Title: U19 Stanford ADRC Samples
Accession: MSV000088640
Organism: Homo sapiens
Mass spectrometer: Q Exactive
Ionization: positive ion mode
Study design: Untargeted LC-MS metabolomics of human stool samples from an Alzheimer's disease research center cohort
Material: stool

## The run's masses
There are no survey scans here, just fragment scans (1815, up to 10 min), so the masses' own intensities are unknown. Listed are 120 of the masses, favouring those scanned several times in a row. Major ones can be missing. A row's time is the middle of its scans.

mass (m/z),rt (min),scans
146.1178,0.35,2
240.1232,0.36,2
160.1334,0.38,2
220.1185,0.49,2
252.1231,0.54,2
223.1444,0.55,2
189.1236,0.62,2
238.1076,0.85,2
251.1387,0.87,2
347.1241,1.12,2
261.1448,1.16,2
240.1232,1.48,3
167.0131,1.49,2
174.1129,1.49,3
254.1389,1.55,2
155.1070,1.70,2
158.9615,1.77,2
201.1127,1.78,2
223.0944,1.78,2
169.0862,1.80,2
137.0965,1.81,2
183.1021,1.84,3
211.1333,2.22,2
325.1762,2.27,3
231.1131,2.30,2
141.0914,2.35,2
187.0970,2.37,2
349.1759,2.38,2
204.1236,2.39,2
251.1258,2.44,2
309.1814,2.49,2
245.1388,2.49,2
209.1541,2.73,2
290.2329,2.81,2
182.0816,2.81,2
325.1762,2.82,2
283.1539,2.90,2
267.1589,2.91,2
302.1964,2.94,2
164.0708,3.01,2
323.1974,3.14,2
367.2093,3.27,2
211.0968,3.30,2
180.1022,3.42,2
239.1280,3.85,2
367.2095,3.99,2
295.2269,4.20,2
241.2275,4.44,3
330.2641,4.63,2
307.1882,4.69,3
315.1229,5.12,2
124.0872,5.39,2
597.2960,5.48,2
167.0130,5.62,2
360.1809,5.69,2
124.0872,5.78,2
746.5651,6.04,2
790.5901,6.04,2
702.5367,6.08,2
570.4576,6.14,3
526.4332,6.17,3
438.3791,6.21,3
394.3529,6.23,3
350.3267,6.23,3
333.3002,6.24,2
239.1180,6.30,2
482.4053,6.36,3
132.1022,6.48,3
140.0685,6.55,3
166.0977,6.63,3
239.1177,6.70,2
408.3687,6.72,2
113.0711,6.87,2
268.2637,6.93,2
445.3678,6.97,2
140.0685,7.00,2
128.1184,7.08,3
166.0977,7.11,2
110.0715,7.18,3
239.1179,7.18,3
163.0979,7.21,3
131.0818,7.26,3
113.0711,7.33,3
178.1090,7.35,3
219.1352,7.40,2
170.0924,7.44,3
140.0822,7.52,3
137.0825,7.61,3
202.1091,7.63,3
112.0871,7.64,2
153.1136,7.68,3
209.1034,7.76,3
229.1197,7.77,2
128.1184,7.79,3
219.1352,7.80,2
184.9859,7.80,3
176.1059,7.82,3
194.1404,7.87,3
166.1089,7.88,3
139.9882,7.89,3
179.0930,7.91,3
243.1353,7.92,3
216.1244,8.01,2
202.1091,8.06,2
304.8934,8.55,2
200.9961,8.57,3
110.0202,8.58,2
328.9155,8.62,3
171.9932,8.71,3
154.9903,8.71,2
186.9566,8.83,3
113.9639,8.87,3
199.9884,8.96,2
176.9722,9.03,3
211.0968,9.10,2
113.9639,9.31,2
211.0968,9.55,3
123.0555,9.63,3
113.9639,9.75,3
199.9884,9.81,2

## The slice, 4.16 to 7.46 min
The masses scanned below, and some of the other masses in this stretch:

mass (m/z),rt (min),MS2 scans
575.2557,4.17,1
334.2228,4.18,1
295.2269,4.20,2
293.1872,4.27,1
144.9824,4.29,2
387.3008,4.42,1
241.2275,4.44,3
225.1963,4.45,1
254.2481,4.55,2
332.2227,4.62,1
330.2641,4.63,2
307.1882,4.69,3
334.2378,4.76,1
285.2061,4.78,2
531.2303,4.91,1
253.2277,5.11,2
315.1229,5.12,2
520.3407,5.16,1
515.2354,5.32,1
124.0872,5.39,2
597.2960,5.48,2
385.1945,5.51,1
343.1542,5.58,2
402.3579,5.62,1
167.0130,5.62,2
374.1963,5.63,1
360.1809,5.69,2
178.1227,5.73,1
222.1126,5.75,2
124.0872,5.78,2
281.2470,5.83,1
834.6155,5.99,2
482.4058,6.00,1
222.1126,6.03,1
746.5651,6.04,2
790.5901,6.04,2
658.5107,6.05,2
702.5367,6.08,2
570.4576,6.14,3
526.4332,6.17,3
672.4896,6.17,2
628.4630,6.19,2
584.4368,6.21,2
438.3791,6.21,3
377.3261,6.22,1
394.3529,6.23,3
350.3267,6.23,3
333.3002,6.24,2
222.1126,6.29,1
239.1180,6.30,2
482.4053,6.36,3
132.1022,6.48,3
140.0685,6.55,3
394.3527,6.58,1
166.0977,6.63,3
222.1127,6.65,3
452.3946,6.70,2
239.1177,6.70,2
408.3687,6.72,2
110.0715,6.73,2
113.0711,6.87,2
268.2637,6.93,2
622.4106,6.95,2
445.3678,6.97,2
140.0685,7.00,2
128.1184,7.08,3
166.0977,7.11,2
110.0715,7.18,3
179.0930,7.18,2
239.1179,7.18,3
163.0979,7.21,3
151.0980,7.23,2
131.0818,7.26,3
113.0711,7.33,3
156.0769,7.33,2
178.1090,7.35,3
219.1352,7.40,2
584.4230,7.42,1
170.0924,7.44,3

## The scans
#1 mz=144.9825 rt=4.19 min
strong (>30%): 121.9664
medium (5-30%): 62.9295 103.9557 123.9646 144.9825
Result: Reads as inorganic or metal-containing ion. Estimated probability 0.80.

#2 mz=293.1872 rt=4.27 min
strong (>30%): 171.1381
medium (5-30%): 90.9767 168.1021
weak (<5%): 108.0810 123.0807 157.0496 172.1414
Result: Ion formula probably C16H25N2O3+. This scan alone may not settle the call. Estimated probability 0.86.
Fragment ions: m/z 108.0810 C7H10N+ | m/z 123.0807 C8H11O+ | m/z 168.1021 C9H14NO2+ | m/z 171.1381 C10H19O2+

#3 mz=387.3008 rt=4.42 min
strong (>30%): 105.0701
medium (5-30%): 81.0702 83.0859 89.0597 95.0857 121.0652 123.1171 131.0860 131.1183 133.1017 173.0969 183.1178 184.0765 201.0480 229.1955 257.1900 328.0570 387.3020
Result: Ion formula probably C24H39N2O2+. Estimated probability 0.60.
Fragment ions: m/z 81.0702 C6H9+ | m/z 83.0859 C6H11+ | m/z 95.0857 C7H11+ | m/z 105.0701 C8H9+ | m/z 121.0652 C8H9O+ | m/z 123.1171 C9H15+ | m/z 131.0860 C10H11+ | m/z 131.1183 C6H15N2O+ | m/z 133.1017 C10H13+ | m/z 173.0969 C12H13O+ | m/z 183.1178 C14H15+ | m/z 184.0765 C12H10NO+ | m/z 229.1955 C17H25+ | m/z 257.1900 C18H25O+ | m/z 387.3020 precursor

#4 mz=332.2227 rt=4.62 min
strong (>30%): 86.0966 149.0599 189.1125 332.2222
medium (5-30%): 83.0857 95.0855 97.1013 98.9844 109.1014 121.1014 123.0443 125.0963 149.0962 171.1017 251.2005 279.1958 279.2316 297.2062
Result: Ion formula probably C20H30NO3+. This scan alone may not settle the call. Estimated probability 0.73.
Fragment ions: m/z 83.0857 C6H11+ | m/z 86.0966 C5H12N+ | m/z 95.0855 C7H11+ | m/z 97.1013 C7H13+ | m/z 109.1014 C8H13+ | m/z 121.1014 C9H13+ | m/z 123.0443 C7H7O2+ | m/z 125.0963 C8H13O+ | m/z 149.0599 C9H9O2+ | m/z 149.0962 C10H13O+ | m/z 171.1017 C9H15O3+ | m/z 251.2005 C16H27O2+ | m/z 279.1958 C17H27O3+ | m/z 332.2222 precursor

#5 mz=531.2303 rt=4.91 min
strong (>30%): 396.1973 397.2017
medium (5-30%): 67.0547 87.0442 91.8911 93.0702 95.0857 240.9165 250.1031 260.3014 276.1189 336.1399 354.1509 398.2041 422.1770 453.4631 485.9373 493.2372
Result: Ion formula probably C31H32FN2O5+. Estimated probability 0.58.
Fragment ions: m/z 67.0547 C5H7+ | m/z 87.0442 C4H7O2+ | m/z 93.0702 C7H9+ | m/z 95.0857 C7H11+ | m/z 250.1031 C17H13FN+ | m/z 276.1189 C19H15FN+

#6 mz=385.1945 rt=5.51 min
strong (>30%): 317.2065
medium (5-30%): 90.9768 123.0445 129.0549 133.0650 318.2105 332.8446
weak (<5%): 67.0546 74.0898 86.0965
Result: Candidate ion formulas, none certain: C22H29N2O2S+, score 0.59. If right, neutral C22H28N2O2S, [M+H]+. Under C22H29N2O2S+: peaks explained: 133.0650 C9H9O+, 123.0445 C7H7O2+, 86.0965 C5H12N+, 67.0546 C5H7+.

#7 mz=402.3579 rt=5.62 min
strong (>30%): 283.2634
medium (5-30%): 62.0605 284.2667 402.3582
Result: Tentatively 2-hexadecanoyloxyethyl-bis(2-hydroxyethyl)-methylazanium, CCCCCCCCCCCCCCCC(=O)OCC[N+](C)(CCO)CCO or a related isomer (C23H48NO4, [M]+). Estimated probability 0.68.
Fragment ions: m/z 62.0605 C2H8NO+ | m/z 283.2634 C18H35O2+ | m/z 402.3582 precursor

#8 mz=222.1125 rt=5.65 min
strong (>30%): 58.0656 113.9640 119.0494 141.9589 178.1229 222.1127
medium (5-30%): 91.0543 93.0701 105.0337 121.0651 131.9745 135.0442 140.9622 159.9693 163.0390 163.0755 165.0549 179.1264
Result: Ion formula C12H16NO3+; adduct and structure open. Estimated probability 1.00.
Fragment ions: m/z 58.0656 C3H8N+ | m/z 91.0543 C7H7+ | m/z 93.0701 C7H9+ | m/z 105.0337 C7H5O+ | m/z 119.0494 C8H7O+ | m/z 121.0651 C8H9O+ | m/z 135.0442 C8H7O2+ | m/z 163.0390 C9H7O3+ | m/z 163.0755 C10H11O2+ | m/z 165.0549 C9H9O3+ | m/z 178.1229 C11H16NO+ | m/z 222.1127 precursor

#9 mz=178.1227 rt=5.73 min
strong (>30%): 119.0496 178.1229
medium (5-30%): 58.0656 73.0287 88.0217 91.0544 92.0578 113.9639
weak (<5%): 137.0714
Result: Ion formula C11H16NO+; adduct and structure open. Estimated probability 1.00.
Structure candidates for C11H16NO [M]+, most likely first: 26% trimethyl(phenacyl)azanium, C[N+](C)(C)CC(=O)c1ccccc1 | 20% (2-formylphenyl)methyl-trimethylazanium, C[N+](C)(C)Cc1ccccc1C=O | 13% (3-formylphenyl)methyl-trimethylazanium, C[N+](C)(C)Cc1cccc(C=O)c1 | 12% [(E)-2-(4-hydroxyphenyl)ethenyl]-trimethylazanium, C[N+](C)(C)C=Cc1ccc(O)cc1 | 5% (4-formylphenyl)methyl-trimethylazanium, C[N+](C)(C)Cc1ccc(C=O)cc1 | 24% not listed
Fragment ions: m/z 58.0656 C3H8N+ | m/z 91.0544 C7H7+ | m/z 119.0496 C8H7O+ | m/z 178.1229 precursor

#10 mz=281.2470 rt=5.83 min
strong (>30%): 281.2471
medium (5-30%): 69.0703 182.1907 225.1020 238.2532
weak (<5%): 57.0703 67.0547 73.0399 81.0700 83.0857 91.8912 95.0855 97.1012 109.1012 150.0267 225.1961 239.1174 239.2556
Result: Fragments with one fitting formula: 109.1012 C8H13+, 97.1012 C7H13+, 95.0855 C7H11+, 83.0857 C6H11+, 81.0700 C6H9+, 73.0399 C2H5N2O+, 69.0703 C5H9+, 67.0547 C5H7+, 57.0703 C4H9+.

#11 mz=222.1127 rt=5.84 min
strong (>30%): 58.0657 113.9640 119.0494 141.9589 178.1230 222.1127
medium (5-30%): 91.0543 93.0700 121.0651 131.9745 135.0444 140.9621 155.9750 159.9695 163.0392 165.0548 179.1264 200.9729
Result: Ion formula C12H16NO3+; adduct and structure open. Estimated probability 1.00.
Fragment ions: m/z 58.0657 C3H8N+ | m/z 91.0543 C7H7+ | m/z 93.0700 C7H9+ | m/z 119.0494 C8H7O+ | m/z 121.0651 C8H9O+ | m/z 135.0444 C8H7O2+ | m/z 163.0392 C9H7O3+ | m/z 165.0548 C9H9O3+ | m/z 178.1230 C11H16NO+ | m/z 222.1127 precursor

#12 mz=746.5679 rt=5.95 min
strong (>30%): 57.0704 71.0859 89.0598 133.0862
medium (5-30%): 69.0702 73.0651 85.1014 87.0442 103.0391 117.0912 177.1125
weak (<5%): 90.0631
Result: C37H80NO13+; most likely C37H76O13 as [M+NH4]+. No structure assigned. Estimated probability 0.96. Likely class: Organooxygen compounds.
Fragment ions: m/z 57.0704 C4H9+ | m/z 69.0702 C5H9+ | m/z 71.0859 C5H11+ | m/z 73.0651 C4H9O+ | m/z 85.1014 C6H13+ | m/z 87.0442 C4H7O2+ | m/z 89.0598 C4H9O2+ | m/z 103.0391 C4H7O3+ | m/z 117.0912 C6H13O2+ | m/z 133.0862 C6H13O3+ | m/z 177.1125 C8H17O4+

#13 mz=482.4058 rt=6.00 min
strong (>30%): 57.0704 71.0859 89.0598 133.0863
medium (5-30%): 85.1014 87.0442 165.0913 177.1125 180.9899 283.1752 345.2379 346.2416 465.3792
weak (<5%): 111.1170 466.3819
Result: C25H56NO7+; most likely C25H52O7 as [M+NH4]+. No structure assigned. Estimated probability 0.97. Likely class: Organooxygen compounds.
Fragment ions: m/z 57.0704 C4H9+ | m/z 71.0859 C5H11+ | m/z 85.1014 C6H13+ | m/z 87.0442 C4H7O2+ | m/z 111.1170 C8H15+ | m/z 165.0913 C10H13O2+ | m/z 283.1752 C12H27O7+ | m/z 465.3792 C25H53O7+

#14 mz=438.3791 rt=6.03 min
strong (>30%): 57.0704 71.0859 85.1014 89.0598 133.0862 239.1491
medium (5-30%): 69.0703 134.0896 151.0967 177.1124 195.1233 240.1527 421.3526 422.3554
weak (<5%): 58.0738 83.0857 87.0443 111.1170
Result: C23H52NO6+; most likely C23H48O6 as [M+NH4]+. No structure assigned. Estimated probability 0.98. Likely class: Organooxygen compounds.
Fragment ions: m/z 57.0704 C4H9+ | m/z 69.0703 C5H9+ | m/z 71.0859 C5H11+ | m/z 83.0857 C6H11+ | m/z 85.1014 C6H13+ | m/z 87.0443 C4H7O2+ | m/z 111.1170 C8H15+ | m/z 151.0967 C6H15O4+ | m/z 195.1233 C8H19O5+ | m/z 239.1491 C10H23O6+ | m/z 421.3526 C23H49O6+

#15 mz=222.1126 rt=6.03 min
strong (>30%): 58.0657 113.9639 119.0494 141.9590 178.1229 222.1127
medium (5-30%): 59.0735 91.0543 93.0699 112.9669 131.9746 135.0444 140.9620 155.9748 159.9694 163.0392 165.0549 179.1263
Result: Ion formula C12H16NO3+; adduct and structure open. Estimated probability 1.00.
Fragment ions: m/z 58.0657 C3H8N+ | m/z 91.0543 C7H7+ | m/z 93.0699 C7H9+ | m/z 119.0494 C8H7O+ | m/z 135.0444 C8H7O2+ | m/z 163.0392 C9H7O3+ | m/z 165.0549 C9H9O3+ | m/z 178.1229 C11H16NO+ | m/z 222.1127 precursor

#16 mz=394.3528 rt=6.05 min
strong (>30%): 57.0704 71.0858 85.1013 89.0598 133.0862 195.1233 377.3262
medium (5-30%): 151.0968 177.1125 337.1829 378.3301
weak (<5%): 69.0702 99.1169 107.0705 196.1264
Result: C21H48NO5+; most likely C21H44O5 as [M+NH4]+. No structure assigned. Estimated probability 0.99. Likely class: Organooxygen compounds.
Fragment ions: m/z 57.0704 C4H9+ | m/z 69.0702 C5H9+ | m/z 71.0858 C5H11+ | m/z 85.1013 C6H13+ | m/z 99.1169 C7H15+ | m/z 107.0705 C4H11O3+ | m/z 151.0968 C6H15O4+ | m/z 195.1233 C8H19O5+ | m/z 377.3262 C21H45O5+

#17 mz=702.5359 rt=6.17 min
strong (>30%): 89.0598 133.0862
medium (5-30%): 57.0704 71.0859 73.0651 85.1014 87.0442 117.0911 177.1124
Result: C35H76NO12+; most likely C35H72O12 as [M+NH4]+. No structure assigned. Estimated probability 0.96. Likely class: Organooxygen compounds.
Fragment ions: m/z 57.0704 C4H9+ | m/z 71.0859 C5H11+ | m/z 73.0651 C4H9O+ | m/z 85.1014 C6H13+ | m/z 87.0442 C4H7O2+ | m/z 89.0598 C4H9O2+ | m/z 117.0911 C6H13O2+ | m/z 133.0862 C6H13O3+ | m/z 177.1124 C8H17O4+

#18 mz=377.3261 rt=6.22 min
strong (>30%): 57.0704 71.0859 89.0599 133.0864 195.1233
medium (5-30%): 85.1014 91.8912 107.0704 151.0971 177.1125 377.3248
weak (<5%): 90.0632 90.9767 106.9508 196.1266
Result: Appears at about the same time as scan 16, and the two masses fit one molecule, C21H44O5, as [M+NH4]+ there and [M+H]+ here. Tentatively 2-[2-[2-(2-tridecoxyethoxy)ethoxy]ethoxy]ethanol, CCCCCCCCCCCCCOCCOCCOCCOCCO or a related isomer (C21H44O5, [M+H]+). Estimated probability 0.58. Likely class: Organooxygen compounds.
Fragment ions: m/z 57.0704 C4H9+ | m/z 71.0859 C5H11+ | m/z 85.1014 C6H13+ | m/z 107.0704 C4H11O3+ | m/z 151.0971 C6H15O4+ | m/z 195.1233 C8H19O5+ | m/z 377.3248 precursor

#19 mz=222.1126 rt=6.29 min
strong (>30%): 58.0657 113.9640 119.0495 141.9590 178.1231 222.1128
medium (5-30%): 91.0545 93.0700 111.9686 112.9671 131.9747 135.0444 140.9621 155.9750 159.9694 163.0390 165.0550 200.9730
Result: Ion formula C12H16NO3+; adduct and structure open. Estimated probability 1.00.
Fragment ions: m/z 58.0657 C3H8N+ | m/z 91.0545 C7H7+ | m/z 93.0700 C7H9+ | m/z 119.0495 C8H7O+ | m/z 135.0444 C8H7O2+ | m/z 163.0390 C9H7O3+ | m/z 165.0550 C9H9O3+ | m/z 178.1231 C11H16NO+ | m/z 222.1128 precursor

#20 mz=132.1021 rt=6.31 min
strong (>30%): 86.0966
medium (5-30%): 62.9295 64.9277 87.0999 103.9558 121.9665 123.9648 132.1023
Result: C6H14NO2+; most likely C6H13NO2 as [M+H]+. No structure assigned. Estimated probability 0.99. Likely class: Carboxylic acids and derivatives.
Structure candidates for C6H13NO2 [M+H]+, most likely first: 33% Leucine, CC(C)CC(N)C(=O)O | 13% Isoleucine, CCC(C)C(N)C(=O)O | 54% not listed
Fragment ions: m/z 86.0966 C5H12N+ | m/z 132.1023 precursor

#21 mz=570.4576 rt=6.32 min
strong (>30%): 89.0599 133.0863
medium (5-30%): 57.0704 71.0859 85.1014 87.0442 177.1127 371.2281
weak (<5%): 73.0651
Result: C29H64NO9+; most likely C29H60O9 as [M+NH4]+. No structure assigned. Estimated probability 0.93. Likely class: Organooxygen compounds.
Structure candidates for C29H60O9 [M+NH4]+, most likely first: 26% CCCCCCCCCCCC(C)OCCOCCOCCOCCOCCOCCOCCOCCO | 14% CCCCCCCCCCCCCOCCOCCOCCOCCOCCOCCOCCOCCO | 4% CCCCCCCCCCC(CC)OCCOCCOCCOCCOCCOCCOCCOCCO (in silico) | 3% CCCCCCC(CCCCCC)OCCOCCOCCOCCOCCOCCOCCOCCO (in silico) | 53% not listed
Fragment ions: m/z 57.0704 C4H9+ | m/z 71.0859 C5H11+ | m/z 73.0651 C4H9O+ | m/z 85.1014 C6H13+ | m/z 87.0442 C4H7O2+ | m/z 89.0599 C4H9O2+ | m/z 133.0863 C6H13O3+ | m/z 177.1127 C8H17O4+ | m/z 371.2281 C16H35O9+

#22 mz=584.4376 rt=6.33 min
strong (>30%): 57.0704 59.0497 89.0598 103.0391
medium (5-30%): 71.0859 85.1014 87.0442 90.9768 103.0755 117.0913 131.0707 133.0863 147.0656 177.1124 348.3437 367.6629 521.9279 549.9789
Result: C29H62NO10+; most likely C29H58O10 as [M+NH4]+. No structure assigned. Estimated probability 0.96. Likely class: Carboxylic acids and derivatives.
Structure candidates for C29H58O10 [M+NH4]+, most likely first: 50% CCCCCCCCCCCCCOCCOCCOCCOCCOCCOCCOCCOCC(=O)O | 50% not listed
Fragment ions: m/z 57.0704 C4H9+ | m/z 59.0497 C3H7O+ | m/z 71.0859 C5H11+ | m/z 85.1014 C6H13+ | m/z 87.0442 C4H7O2+ | m/z 89.0598 C4H9O2+ | m/z 103.0391 C4H7O3+ | m/z 103.0755 C5H11O2+ | m/z 117.0913 C6H13O2+ | m/z 131.0707 C6H11O3+ | m/z 133.0863 C6H13O3+ | m/z 147.0656 C6H11O4+ | m/z 177.1124 C8H17O4+

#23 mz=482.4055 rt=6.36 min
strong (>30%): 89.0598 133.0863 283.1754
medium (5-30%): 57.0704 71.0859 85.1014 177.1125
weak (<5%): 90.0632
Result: C25H56NO7+; most likely C25H52O7 as [M+NH4]+. No structure assigned. Estimated probability 0.91. Likely class: Organooxygen compounds.
Structure candidates for C25H52O7 [M+NH4]+, most likely first: 28% CCCCCCCCCCCCCOCCOCCOCCOCCOCCOCCO | 6% CCCCCCCCCCCC(C)OCCOCCOCCOCCOCCOCCO (in silico) | 66% not listed
Fragment ions: m/z 57.0704 C4H9+ | m/z 71.0859 C5H11+ | m/z 85.1014 C6H13+ | m/z 283.1754 C12H27O7+

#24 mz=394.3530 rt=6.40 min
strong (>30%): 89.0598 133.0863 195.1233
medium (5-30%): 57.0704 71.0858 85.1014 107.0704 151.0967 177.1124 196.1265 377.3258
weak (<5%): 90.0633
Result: Elutes with scan 18, and the two masses fit one molecule, C21H44O5, as [M+H]+ there and [M+NH4]+ here. That would make the ion C21H48NO5+.
Fragment ions: m/z 57.0704 C4H9+ | m/z 71.0858 C5H11+ | m/z 85.1014 C6H13+ | m/z 107.0704 C4H11O3+ | m/z 151.0967 C6H15O4+ | m/z 195.1233 C8H19O5+ | m/z 377.3258 C21H45O5+

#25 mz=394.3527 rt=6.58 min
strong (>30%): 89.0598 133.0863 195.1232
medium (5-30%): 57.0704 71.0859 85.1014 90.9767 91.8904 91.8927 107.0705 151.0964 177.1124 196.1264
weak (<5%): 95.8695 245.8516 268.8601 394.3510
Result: C21H48NO5+; most likely C21H44O5 as [M+NH4]+. No structure assigned. Estimated probability 0.96. Likely class: Organooxygen compounds.
Fragment ions: m/z 57.0704 C4H9+ | m/z 71.0859 C5H11+ | m/z 85.1014 C6H13+ | m/z 107.0705 C4H11O3+ | m/z 151.0964 C6H15O4+ | m/z 195.1232 C8H19O5+ | m/z 394.3510 precursor

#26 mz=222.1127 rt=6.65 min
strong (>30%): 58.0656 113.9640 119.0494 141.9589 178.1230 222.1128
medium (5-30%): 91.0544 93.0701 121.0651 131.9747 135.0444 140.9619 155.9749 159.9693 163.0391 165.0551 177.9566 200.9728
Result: Ion formula C12H16NO3+; adduct and structure open. Estimated probability 1.00.
Fragment ions: m/z 58.0656 C3H8N+ | m/z 91.0544 C7H7+ | m/z 93.0701 C7H9+ | m/z 119.0494 C8H7O+ | m/z 121.0651 C8H9O+ | m/z 135.0444 C8H7O2+ | m/z 163.0391 C9H7O3+ | m/z 165.0551 C9H9O3+ | m/z 178.1230 C11H16NO+ | m/z 222.1128 precursor

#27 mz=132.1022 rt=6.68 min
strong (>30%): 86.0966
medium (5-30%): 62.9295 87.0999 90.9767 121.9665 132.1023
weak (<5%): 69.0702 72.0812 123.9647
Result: C6H14NO2+; most likely C6H13NO2 as [M+H]+. No structure assigned. Estimated probability 0.99. Likely class: Carboxylic acids and derivatives.
Structure candidates for C6H13NO2 [M+H]+, most likely first: 33% Leucine, CC(C)CC(N)C(=O)O | 13% Isoleucine, CCC(C)C(N)C(=O)O | 54% not listed
Fragment ions: m/z 69.0702 C5H9+ | m/z 72.0812 C4H10N+ | m/z 86.0966 C5H12N+ | m/z 132.1023 precursor

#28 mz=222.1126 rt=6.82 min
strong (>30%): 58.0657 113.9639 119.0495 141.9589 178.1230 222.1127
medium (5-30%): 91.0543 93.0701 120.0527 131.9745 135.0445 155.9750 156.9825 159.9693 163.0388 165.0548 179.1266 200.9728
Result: Ion formula C12H16NO3+; adduct and structure open. Estimated probability 1.00.
Fragment ions: m/z 58.0657 C3H8N+ | m/z 91.0543 C7H7+ | m/z 93.0701 C7H9+ | m/z 119.0495 C8H7O+ | m/z 135.0445 C8H7O2+ | m/z 163.0388 C9H7O3+ | m/z 165.0548 C9H9O3+ | m/z 178.1230 C11H16NO+ | m/z 222.1127 precursor

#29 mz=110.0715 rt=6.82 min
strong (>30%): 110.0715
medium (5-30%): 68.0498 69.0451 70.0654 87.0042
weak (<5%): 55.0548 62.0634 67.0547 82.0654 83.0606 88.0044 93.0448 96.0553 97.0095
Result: Ion formula C5H8N3+; adduct and structure open. Estimated probability 1.00.
Fragment ions: m/z 55.0548 C4H7+ | m/z 68.0498 C4H6N+ | m/z 69.0451 C3H5N2+ | m/z 70.0654 C4H8N+ | m/z 83.0606 C4H7N2+ | m/z 93.0448 C5H5N2+ | m/z 96.0553 C4H6N3+ | m/z 110.0715 precursor

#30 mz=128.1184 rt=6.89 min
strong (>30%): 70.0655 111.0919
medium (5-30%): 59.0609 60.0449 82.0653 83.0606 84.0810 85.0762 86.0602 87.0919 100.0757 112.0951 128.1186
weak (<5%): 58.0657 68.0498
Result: Ion formula C6H14N3+; adduct and structure open. Estimated probability 1.00.
Structure candidates for C6H13N3 [M+H]+, most likely first: 10% 2-(2-methyl-4,5-dihydroimidazol-1-yl)ethanamine, CC1=NCCN1CCN | 90% not listed
Fragment ions: m/z 58.0657 C3H8N+ | m/z 59.0609 C2H7N2+ | m/z 68.0498 C4H6N+ | m/z 70.0655 C4H8N+ | m/z 82.0653 C5H8N+ | m/z 83.0606 C4H7N2+ | m/z 84.0810 C5H10N+ | m/z 85.0762 C4H9N2+ | m/z 87.0919 C4H11N2+ | m/z 111.0919 C6H11N2+ | m/z 128.1186 precursor

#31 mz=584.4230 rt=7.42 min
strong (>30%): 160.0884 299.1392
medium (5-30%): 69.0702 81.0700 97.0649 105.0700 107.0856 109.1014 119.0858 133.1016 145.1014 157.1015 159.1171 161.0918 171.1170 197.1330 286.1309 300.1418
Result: Fragments with one fitting formula: 171.1170 C13H15+, 159.1171 C12H15+, 157.1015 C12H13+, 145.1014 C11H13+, 133.1016 C10H13+, 119.0858 C9H11+, 109.1014 C8H13+, 107.0856 C8H11+, 105.0700 C8H9+, 97.0649 C6H9O+, 81.0700 C6H9+, 69.0702 C5H9+.

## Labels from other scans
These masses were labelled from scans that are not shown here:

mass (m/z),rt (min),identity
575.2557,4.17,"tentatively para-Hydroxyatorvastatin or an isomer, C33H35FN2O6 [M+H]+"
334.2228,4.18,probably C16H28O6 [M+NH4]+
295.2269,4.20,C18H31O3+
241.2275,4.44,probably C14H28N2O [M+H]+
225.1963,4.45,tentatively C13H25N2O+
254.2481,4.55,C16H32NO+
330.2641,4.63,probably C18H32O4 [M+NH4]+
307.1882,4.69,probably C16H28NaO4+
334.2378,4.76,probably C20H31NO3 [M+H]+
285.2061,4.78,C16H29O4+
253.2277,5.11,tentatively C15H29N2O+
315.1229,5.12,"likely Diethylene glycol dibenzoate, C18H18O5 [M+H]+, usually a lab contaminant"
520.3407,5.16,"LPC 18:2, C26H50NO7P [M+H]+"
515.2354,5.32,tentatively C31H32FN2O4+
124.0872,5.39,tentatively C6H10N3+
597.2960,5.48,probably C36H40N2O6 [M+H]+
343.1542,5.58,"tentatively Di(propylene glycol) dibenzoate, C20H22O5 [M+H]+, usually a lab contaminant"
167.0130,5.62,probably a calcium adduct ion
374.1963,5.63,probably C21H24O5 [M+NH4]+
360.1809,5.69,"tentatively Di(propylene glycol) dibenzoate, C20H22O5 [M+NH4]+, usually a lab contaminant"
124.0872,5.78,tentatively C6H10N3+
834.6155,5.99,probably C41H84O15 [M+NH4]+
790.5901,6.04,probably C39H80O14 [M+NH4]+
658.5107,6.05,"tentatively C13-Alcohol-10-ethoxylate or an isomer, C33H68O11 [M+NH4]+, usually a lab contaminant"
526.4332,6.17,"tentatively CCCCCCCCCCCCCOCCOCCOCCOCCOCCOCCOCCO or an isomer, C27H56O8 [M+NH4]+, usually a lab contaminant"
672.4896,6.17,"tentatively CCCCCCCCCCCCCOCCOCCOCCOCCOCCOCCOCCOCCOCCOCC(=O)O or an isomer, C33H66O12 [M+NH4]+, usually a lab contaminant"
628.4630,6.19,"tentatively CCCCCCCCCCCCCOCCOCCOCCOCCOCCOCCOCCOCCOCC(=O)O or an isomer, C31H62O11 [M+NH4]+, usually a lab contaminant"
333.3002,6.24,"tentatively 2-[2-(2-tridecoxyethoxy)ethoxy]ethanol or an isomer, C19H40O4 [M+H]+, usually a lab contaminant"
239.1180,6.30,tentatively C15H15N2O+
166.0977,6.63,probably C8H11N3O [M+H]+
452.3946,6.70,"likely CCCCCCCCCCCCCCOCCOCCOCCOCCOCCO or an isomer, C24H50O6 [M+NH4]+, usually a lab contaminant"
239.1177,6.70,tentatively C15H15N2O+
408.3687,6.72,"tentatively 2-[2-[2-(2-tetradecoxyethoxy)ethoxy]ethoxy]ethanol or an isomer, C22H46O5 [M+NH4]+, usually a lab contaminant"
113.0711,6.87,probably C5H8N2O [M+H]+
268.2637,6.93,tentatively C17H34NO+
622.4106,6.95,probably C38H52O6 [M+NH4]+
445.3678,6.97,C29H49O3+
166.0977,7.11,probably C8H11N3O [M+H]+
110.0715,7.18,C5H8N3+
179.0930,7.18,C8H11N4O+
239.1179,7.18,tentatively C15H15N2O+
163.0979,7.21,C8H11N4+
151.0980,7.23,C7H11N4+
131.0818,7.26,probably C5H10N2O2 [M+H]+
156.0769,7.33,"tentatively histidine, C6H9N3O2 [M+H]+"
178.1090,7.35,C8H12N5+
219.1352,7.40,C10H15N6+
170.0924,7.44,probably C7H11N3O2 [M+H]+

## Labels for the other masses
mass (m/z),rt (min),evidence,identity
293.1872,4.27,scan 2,tentatively C16H25N2O3+
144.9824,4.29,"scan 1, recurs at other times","probably an inorganic or metal-containing ion (perhaps background, or a peak's tail)"
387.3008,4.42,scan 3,tentatively C24H39N2O2+
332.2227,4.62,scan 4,tentatively C20H30NO3+
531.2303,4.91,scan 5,tentatively C31H32FN2O5+
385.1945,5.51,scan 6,no label
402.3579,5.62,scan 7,"tentatively 2-hexadecanoyloxyethyl-bis(2-hydroxyethyl)-methylazanium or an isomer, C23H48NO4 [M]+, usually a lab contaminant"
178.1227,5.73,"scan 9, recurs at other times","C11H16NO+ (perhaps background, or a peak's tail)"
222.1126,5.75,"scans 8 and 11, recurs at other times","C12H16NO3+ (perhaps background, or a peak's tail)"
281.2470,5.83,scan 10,no label
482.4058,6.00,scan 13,"probably C25H52O7 [M+NH4]+, in a PEG-type series, so probably a contaminant"
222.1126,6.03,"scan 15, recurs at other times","C12H16NO3+ (perhaps background, or a peak's tail)"
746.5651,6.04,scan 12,probably C37H76O13 [M+NH4]+
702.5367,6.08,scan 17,probably C35H72O12 [M+NH4]+
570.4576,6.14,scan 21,"probably C29H60O9 [M+NH4]+, in a PEG-type series, so probably a contaminant"
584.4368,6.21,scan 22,"probably C29H58O10 [M+NH4]+, in a PEG-type series, so probably a contaminant"
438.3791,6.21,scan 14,"probably C23H48O6 [M+NH4]+, in a PEG-type series, so probably a contaminant"
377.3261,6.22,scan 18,"tentatively 2-[2-[2-(2-tridecoxyethoxy)ethoxy]ethoxy]ethanol or an isomer, C21H44O5 [M+H]+, usually a lab contaminant"
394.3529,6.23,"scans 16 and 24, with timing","probably [M+NH4]+ of the molecule that gives 377.3261 (C21H44O5), usually a lab contaminant"
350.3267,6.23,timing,"probably [M+NH4]+ of the molecule that gives 333.3002 (tentatively 2-[2-(2-tridecoxyethoxy)ethoxy]ethanol or an isomer), usually a lab contaminant"
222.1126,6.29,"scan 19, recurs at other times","C12H16NO3+ (perhaps background, or a peak's tail)"
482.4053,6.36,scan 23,"probably C25H52O7 [M+NH4]+, in a PEG-type series, so probably a contaminant"
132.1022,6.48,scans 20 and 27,probably C6H13NO2 [M+H]+
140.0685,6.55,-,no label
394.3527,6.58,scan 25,"probably C21H44O5 [M+NH4]+, in a PEG-type series, so probably a contaminant"
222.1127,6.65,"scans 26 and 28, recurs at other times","C12H16NO3+ (perhaps background, or a peak's tail)"
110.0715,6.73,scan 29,C5H8N3+
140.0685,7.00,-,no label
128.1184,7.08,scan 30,C6H14N3+
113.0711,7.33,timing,probably [M+H-H2O]+ of the molecule that gives 131.0818 (C5H10N2O2)
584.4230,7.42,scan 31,no label

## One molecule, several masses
- At 6.22 min, 2 masses probably come from one molecule, tentatively 2-[2-[2-(2-tridecoxyethoxy)ethoxy]ethoxy]ethanol or an isomer (C21H44O5), usually a lab contaminant: 377.3261 [M+H]+ and 394.3529 [M+NH4]+.
- At 6.24 min, 2 masses probably come from one molecule, tentatively 2-[2-(2-tridecoxyethoxy)ethoxy]ethanol or an isomer (C19H40O4), usually a lab contaminant: 333.3002 [M+H]+ and 350.3267 [M+NH4]+.
- At 7.26 min, 2 masses probably come from one molecule, C5H10N2O2: 131.0818 [M+H]+ and 113.0711 [M+H-H2O]+.